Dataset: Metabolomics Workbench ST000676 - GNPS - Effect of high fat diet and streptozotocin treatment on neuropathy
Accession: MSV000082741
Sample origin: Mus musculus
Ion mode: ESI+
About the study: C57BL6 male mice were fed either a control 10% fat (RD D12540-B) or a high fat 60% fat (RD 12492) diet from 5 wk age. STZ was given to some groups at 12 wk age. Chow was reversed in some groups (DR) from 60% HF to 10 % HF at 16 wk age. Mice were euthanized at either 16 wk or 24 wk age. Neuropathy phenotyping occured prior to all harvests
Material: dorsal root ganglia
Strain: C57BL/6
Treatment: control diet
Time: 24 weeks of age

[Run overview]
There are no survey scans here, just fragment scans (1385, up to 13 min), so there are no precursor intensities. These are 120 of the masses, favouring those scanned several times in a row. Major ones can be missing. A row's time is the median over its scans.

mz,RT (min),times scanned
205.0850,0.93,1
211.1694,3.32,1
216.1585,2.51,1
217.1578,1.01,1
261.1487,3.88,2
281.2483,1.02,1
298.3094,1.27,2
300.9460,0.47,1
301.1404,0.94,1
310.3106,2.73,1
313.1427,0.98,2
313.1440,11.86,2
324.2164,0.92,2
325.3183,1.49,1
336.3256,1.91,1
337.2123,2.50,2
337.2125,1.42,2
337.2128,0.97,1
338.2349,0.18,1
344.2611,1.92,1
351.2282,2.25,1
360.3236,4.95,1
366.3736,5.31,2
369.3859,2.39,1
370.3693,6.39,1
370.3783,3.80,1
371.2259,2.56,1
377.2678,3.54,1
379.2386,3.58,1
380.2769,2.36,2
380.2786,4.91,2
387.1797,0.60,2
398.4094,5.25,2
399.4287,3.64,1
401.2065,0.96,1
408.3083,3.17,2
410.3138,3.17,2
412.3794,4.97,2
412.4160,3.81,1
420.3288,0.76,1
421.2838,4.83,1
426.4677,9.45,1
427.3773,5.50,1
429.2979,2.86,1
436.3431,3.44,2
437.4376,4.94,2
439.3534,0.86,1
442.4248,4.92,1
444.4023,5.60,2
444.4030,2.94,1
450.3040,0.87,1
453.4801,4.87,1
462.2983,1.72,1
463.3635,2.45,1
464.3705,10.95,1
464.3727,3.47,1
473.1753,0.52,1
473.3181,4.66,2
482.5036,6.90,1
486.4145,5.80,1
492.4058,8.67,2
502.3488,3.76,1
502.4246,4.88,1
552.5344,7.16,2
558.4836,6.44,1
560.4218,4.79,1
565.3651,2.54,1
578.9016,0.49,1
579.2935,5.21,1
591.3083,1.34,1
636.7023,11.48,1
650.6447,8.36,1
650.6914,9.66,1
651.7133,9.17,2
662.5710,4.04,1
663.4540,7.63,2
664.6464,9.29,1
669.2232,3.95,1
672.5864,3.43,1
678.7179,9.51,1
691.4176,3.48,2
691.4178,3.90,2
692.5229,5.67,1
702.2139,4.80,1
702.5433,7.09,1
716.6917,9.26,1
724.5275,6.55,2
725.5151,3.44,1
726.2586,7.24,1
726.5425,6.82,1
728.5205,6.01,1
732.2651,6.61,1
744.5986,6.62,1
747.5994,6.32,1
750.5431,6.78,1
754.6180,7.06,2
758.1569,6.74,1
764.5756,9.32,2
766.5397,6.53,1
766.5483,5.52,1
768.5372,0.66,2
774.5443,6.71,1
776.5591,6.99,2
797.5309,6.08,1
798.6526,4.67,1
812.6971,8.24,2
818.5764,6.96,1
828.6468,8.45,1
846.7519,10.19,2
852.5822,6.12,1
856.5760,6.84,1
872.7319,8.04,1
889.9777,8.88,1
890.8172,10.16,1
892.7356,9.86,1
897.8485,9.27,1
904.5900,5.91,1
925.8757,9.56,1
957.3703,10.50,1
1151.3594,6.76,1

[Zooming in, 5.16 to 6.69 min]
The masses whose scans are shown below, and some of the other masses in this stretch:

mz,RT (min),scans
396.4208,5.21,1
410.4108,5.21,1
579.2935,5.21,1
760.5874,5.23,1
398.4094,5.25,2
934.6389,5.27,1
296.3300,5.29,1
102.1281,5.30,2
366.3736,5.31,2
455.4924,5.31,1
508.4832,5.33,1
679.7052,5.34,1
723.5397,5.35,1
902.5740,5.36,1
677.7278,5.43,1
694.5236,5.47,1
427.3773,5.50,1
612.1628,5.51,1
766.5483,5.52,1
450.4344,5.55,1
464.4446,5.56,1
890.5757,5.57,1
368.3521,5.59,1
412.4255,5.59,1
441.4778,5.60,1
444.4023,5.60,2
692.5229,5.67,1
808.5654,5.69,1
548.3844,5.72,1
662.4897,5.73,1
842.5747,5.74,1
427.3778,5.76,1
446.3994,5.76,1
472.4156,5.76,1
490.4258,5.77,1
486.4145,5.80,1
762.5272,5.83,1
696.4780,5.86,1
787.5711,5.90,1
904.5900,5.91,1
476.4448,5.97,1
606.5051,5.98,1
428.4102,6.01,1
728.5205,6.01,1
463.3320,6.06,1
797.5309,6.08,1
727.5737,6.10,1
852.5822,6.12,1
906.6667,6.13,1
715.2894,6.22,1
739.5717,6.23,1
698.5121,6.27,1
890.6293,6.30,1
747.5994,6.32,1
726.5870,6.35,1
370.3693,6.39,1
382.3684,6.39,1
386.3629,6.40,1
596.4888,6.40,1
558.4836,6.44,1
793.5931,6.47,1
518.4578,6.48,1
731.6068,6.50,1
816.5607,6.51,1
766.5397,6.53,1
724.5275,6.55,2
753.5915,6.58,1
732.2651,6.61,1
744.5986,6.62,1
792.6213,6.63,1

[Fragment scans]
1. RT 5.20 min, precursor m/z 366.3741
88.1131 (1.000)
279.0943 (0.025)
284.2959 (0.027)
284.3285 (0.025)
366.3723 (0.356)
Tentative composition C24H48NO+. A better scan would help confirm this. Confidence 0.87.
Ranked candidates for C24H47NO [M+H]+:
- 0.27 N-pentylnonadec-9-enamide, CCCCCCCCCC=CCCCCCCCC(=O)NCCCCC
- 0.73 none of these
Peak formulas, by exact mass:
- 88.1131 C5H14N+
- 366.3723 precursor

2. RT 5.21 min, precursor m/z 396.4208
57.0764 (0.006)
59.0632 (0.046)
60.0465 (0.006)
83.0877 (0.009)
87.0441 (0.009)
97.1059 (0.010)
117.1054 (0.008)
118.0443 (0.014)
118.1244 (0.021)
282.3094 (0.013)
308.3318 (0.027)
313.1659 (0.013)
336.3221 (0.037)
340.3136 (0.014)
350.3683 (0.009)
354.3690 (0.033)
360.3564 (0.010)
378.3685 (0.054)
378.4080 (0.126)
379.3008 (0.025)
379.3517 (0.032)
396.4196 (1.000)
Tentative composition C26H54NO+.

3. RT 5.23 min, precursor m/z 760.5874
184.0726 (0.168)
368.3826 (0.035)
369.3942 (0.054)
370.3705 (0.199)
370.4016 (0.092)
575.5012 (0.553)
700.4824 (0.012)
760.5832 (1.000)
[M+H]+ of PC 34:1, C42H82NO8P. Confidence 0.91.
Peak formulas, by exact mass:
- 184.0726 C5H15NO4P+
- 370.3705 C23H48NO2+
- 575.5012 C37H67O4+
- 760.5832 precursor

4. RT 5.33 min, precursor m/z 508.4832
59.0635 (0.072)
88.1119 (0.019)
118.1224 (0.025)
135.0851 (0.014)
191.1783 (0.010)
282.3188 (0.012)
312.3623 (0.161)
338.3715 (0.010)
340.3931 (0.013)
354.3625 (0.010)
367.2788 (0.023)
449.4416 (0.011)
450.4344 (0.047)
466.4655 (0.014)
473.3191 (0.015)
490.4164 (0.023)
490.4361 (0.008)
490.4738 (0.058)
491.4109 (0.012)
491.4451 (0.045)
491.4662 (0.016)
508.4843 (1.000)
Neutral losses: H2O to 490.4738. Small ions: 118.1224 C6H16NO+, 88.1119 C5H14N+. No formula scored well. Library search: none.

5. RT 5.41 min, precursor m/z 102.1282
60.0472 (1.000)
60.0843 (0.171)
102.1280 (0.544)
Tentative composition C6H16N+.

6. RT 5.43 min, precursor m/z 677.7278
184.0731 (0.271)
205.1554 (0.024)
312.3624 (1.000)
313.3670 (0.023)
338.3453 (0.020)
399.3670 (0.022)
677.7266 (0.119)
Ranked ion formulas (unconfirmed): C45H93N2O+ 0.36. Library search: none.

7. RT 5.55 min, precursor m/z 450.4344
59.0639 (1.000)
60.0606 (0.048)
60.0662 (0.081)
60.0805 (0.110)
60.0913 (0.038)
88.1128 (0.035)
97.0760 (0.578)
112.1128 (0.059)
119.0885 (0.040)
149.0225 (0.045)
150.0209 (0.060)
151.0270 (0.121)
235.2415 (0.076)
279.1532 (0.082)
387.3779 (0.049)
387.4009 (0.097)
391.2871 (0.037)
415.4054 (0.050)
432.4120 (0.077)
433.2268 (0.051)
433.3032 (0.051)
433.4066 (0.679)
Neutral losses: NH3 to 433.4066. Small ions: 112.1128 C7H14N+, 97.0760 C5H9N2+, 60.0805 C3H10N+. No formula scored well. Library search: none.

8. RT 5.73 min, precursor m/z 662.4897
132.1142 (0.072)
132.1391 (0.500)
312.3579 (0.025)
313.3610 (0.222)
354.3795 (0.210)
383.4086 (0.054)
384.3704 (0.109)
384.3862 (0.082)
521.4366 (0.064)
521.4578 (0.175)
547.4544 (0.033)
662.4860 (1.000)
Small ions: 132.1391 C7H18NO+, 132.1142 C5H14N3O+. No formula scored well. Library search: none.

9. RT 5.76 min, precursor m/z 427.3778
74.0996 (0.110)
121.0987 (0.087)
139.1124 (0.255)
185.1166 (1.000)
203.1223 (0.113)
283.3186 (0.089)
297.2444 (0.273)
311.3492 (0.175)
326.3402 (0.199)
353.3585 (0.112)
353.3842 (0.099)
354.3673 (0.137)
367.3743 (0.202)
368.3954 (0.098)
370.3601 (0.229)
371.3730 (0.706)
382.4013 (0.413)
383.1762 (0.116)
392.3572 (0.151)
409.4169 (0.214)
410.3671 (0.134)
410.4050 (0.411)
No formula scored well. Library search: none.

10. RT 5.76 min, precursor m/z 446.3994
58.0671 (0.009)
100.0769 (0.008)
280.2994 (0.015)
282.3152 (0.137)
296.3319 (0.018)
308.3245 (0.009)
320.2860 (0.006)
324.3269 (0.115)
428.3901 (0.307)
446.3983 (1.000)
Ion formula C29H52NO2+; adduct and structure open. Confidence 0.99.
Peak formulas, by exact mass:
- 280.2994 C19H38N+
- 282.3152 C19H40N+
- 296.3319 C20H42N+
- 324.3269 C21H42NO+
- 428.3901 C29H50NO+
- 446.3983 precursor

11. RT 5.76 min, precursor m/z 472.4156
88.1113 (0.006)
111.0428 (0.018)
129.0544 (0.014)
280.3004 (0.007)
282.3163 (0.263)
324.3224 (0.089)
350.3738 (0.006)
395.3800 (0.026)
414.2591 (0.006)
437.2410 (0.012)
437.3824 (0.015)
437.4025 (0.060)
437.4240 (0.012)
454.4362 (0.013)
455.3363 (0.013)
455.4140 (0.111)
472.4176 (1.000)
Ion formula C31H54NO2+; adduct and structure open. This ion alone may not settle the call. Confidence 0.96.
Peak formulas, by exact mass:
- 282.3163 C19H40N+
- 472.4176 precursor

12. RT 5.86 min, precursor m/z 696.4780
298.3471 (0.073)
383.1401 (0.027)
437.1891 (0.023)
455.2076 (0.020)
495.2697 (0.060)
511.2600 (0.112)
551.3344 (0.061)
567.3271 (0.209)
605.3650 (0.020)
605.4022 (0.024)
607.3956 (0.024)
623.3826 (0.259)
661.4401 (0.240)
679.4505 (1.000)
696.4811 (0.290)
Neutral losses: NH3 to 679.4505, H2O + NH3 to 661.4401. No formula scored well. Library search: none.

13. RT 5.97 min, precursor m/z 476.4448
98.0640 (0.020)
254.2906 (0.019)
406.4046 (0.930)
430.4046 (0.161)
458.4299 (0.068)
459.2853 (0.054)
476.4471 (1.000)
Neutral losses: C2H6O to 430.4046. Ranked ion formulas (unconfirmed): C31H58NO2+ 0.61. If right, neutral C31H57NO2, [M+H]+. Assuming C31H58NO2+: peaks explained: 430.4046 C29H52NO+, 406.4046 C27H52NO+. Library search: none.

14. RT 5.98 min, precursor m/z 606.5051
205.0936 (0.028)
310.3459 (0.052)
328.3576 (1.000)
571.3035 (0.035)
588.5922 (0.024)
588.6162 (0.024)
Ranked ion formulas (unconfirmed): C37H68NO5+ 0.23. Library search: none.

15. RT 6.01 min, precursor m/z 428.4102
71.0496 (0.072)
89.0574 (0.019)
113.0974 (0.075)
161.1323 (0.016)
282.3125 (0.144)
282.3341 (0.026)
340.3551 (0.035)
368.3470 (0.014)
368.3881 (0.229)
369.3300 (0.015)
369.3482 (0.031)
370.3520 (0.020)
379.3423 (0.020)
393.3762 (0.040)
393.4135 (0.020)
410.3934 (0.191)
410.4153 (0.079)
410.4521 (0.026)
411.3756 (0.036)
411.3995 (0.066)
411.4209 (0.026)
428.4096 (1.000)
Tentative composition C26H54NO3+.

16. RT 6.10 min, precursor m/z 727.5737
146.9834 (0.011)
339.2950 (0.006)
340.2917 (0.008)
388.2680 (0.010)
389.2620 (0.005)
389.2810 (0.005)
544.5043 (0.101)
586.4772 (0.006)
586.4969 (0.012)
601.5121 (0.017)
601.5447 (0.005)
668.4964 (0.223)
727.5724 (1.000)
C39H81N2NaO6P+; most likely C39H81N2O6P as [M+Na]+. No structure assigned. Confidence 0.90.
Peak formulas, by exact mass:
- 146.9834 C4H4O4P+
- 668.4964 C36H72NNaO6P+
- 727.5724 precursor

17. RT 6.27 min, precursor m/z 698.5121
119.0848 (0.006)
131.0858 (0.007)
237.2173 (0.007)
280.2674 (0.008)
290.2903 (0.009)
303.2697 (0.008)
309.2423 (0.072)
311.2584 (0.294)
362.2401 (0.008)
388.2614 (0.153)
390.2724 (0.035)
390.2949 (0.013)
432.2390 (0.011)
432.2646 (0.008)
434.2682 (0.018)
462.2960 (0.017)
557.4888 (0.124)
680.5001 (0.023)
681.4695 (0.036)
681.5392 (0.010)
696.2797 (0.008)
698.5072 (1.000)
Ion formula C39H73NO7P+; adduct and structure open. Confidence 0.99. Class: Glycerophospholipids.
Peak formulas, by exact mass:
- 309.2423 C19H33O3+
- 311.2584 C19H35O3+
- 388.2614 C20H39NO4P+
- 434.2682 C21H41NO6P+
- 462.2960 C23H45NO6P+
- 680.5001 C39H71NO6P+
- 698.5072 precursor

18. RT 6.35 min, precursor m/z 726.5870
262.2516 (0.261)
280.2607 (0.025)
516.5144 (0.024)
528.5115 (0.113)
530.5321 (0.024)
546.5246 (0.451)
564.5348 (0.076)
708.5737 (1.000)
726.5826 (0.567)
A weak lead: HexCer 36:2;O2, C42H79NO8, [M+H]+. Confidence 0.64.
Peak formulas, by exact mass:
- 262.2516 C18H32N+
- 546.5246 C36H68NO2+
- 564.5348 C36H70NO3+
- 708.5737 C42H78NO7+
- 726.5826 precursor

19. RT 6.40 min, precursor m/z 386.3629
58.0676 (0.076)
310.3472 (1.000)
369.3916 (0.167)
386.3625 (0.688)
Ion formula C23H48NO3+; adduct and structure open. Confidence 0.98.
Peak formulas, by exact mass:
- 310.3472 C21H44N+
- 386.3625 precursor

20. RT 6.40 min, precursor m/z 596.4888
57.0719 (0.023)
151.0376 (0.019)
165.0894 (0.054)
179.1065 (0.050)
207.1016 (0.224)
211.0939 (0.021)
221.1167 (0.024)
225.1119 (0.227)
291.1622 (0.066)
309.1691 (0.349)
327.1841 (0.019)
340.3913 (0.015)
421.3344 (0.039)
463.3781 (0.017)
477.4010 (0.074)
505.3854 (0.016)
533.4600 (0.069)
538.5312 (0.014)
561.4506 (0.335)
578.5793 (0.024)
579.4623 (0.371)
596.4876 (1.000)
Tentative composition C35H66NO6+. Confidence 0.66.
Peak formulas, by exact mass:
- 179.1065 C11H15O2+
- 207.1016 C12H15O3+
- 221.1167 C13H17O3+
- 225.1119 C12H17O4+
- 309.1691 C17H25O5+
- 421.3344 C26H45O4+
- 463.3781 C29H51O4+
- 533.4600 C34H61O4+
- 561.4506 C35H61O5+
- 579.4623 C35H63O6+
- 596.4876 precursor

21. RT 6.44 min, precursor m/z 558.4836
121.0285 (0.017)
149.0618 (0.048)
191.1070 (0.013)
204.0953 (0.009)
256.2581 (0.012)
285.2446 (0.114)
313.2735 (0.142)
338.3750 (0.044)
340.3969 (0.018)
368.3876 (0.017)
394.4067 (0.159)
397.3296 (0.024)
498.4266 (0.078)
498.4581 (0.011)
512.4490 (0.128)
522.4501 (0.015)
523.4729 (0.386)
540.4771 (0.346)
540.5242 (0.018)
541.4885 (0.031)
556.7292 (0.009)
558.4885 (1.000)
A weak lead: Cer 34:2;O2, C34H65NO3, [M+Na]+. This ion alone may not settle the call. Confidence 0.58.
Peak formulas, by exact mass:
- 121.0285 C7H5O2+
- 285.2446 C17H33O3+
- 313.2735 C19H37O3+
- 340.3969 C23H50N+
- 368.3876 C24H50NO+
- 394.4067 C26H52NO+
- 498.4266 C31H57NNaO2+
- 540.4771 C34H63NNaO2+
- 558.4885 precursor

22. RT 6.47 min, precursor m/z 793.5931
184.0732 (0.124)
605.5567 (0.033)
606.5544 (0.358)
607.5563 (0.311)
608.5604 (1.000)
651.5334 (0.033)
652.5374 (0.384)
A weak lead: PC O-38:6, C46H82NO7P, [M+H]+. What was isolated is the M+1 isotope of that ion. Confidence 0.60.

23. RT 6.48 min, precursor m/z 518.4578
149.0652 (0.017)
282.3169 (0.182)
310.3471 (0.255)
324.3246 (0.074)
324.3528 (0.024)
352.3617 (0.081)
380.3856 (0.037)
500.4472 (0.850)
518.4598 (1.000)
Formula C33H59NO3 ([M+H]+), rings plus double bonds: 5. No structure assigned.
Peak formulas, by exact mass:
- 282.3169 C19H40N+
- 310.3471 C21H44N+
- 324.3246 C21H42NO+
- 500.4472 C33H58NO2+
- 518.4598 precursor

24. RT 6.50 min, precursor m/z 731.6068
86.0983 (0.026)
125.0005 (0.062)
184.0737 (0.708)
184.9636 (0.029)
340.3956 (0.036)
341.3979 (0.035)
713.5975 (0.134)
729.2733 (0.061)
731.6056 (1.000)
sphingomyelin; SM 36:1;O2; C41H83N2O6P; [M+H]+. Only the total of carbons and double bonds is known.
Peak formulas, by exact mass:
- 125.0005 C2H6O4P+
- 184.0737 C5H15NO4P+
- 340.3956 C23H50N+
- 713.5975 C41H82N2O5P+
- 731.6056 precursor

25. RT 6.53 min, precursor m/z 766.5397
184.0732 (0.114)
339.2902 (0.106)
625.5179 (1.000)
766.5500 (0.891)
Ion formula C43H77NO8P+; adduct and structure open.

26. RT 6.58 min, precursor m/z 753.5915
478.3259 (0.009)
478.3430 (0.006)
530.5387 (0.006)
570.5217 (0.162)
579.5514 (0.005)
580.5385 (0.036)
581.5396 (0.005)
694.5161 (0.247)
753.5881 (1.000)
Elutes with scan 24, and together they fit one molecule, C41H83N2O6P, as [M+H]+ there and [M+Na]+ here. Likely the lipid SM 36:1;O2 (C41H83N2O6P, [M+Na]+). Confidence 0.89.
Peak formulas, by exact mass:
- 694.5161 C38H74NNaO6P+
- 753.5881 precursor

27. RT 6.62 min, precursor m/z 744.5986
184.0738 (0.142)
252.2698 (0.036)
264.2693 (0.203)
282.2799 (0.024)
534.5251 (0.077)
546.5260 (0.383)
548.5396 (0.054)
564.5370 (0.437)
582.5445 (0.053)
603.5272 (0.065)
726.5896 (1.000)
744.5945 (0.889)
A weak lead: HexCer 36:1;O3, C42H81NO9, [M+H]+. Confidence 0.54.
Peak formulas, by exact mass:
- 264.2693 C18H34N+
- 534.5251 C35H68NO2+
- 546.5260 C36H68NO2+
- 548.5396 C36H70NO2+
- 564.5370 C36H70NO3+
- 582.5445 C36H72NO4+
- 726.5896 C42H80NO8+
- 744.5945 precursor

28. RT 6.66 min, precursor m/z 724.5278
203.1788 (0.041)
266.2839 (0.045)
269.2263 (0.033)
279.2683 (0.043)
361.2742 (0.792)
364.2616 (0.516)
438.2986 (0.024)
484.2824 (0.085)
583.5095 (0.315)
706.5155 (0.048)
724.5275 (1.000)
A weak lead: PE O-36:5, C41H74NO7P, [M+H]+. Confidence 0.59.
Peak formulas, by exact mass:
- 203.1788 C15H23+
- 266.2839 C18H36N+
- 269.2263 C20H29+
- 279.2683 C19H35O+
- 361.2742 C23H37O3+
- 484.2824 C25H43NO6P+
- 583.5095 C39H67O3+
- 706.5155 C41H73NO6P+
- 724.5275 precursor

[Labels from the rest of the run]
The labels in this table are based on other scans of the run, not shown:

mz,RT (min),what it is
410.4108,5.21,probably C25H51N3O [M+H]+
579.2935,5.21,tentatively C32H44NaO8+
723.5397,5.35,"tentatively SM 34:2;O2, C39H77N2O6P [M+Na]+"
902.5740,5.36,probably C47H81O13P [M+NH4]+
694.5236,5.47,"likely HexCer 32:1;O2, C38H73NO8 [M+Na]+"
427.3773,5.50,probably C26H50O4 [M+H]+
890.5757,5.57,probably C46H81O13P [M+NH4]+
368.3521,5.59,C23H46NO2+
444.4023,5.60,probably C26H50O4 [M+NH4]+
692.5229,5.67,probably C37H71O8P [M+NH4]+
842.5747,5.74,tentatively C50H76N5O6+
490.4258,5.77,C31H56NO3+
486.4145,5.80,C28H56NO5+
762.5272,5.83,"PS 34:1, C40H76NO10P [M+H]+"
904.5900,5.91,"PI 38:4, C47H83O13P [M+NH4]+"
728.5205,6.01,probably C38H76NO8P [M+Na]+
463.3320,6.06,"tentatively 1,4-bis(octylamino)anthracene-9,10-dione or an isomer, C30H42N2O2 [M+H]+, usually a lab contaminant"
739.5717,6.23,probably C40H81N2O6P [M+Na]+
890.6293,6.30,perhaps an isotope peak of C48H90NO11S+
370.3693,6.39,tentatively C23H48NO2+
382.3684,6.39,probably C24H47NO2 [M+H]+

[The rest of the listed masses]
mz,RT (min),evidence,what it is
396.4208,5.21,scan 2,tentatively C26H54NO+
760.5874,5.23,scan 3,"PC 34:1, C42H82NO8P [M+H]+"
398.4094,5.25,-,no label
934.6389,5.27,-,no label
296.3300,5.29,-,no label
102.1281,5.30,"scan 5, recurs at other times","tentatively C6H16N+ (perhaps background, or a peak's tail)"
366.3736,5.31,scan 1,tentatively C24H48NO+
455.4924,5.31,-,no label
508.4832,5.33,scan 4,no label
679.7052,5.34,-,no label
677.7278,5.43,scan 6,no label
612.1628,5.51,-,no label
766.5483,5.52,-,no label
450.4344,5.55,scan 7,no label
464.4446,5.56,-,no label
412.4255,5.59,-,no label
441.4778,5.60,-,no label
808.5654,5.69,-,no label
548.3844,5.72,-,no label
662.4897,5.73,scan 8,no label
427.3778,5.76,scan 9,no label
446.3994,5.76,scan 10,C29H52NO2+
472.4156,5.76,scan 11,probably C31H54NO2+
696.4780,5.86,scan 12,no label
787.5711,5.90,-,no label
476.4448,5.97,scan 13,no label
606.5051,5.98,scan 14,no label
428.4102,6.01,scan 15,tentatively C26H54NO3+
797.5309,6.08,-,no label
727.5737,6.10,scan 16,probably C39H81N2O6P [M+Na]+
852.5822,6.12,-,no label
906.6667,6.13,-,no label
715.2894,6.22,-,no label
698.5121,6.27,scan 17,C39H73NO7P+
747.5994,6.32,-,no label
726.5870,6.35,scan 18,"tentatively HexCer 36:2;O2, C42H79NO8 [M+H]+"
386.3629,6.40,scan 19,C23H48NO3+
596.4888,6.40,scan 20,tentatively C35H66NO6+
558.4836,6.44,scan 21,"tentatively Cer 34:2;O2, C34H65NO3 [M+Na]+"
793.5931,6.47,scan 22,perhaps an isotope peak of C46H83NO7P+
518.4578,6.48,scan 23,probably C33H59NO3 [M+H]+
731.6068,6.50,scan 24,"SM 36:1;O2, C41H83N2O6P [M+H]+"
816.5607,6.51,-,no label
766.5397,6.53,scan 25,probably C43H77NO8P+
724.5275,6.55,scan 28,"tentatively PE O-36:5, C41H74NO7P [M+H]+"
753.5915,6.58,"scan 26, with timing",probably [M+Na]+ of the molecule that gives 731.6068 (SM 36:1;O2)
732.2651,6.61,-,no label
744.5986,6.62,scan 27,"tentatively HexCer 36:1;O3, C42H81NO9 [M+H]+"
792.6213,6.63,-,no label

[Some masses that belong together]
- At 6.50 min, 2 masses probably come from one molecule, SM 36:1;O2 (C41H83N2O6P): 731.6068 [M+H]+ and 753.5915 [M+Na]+.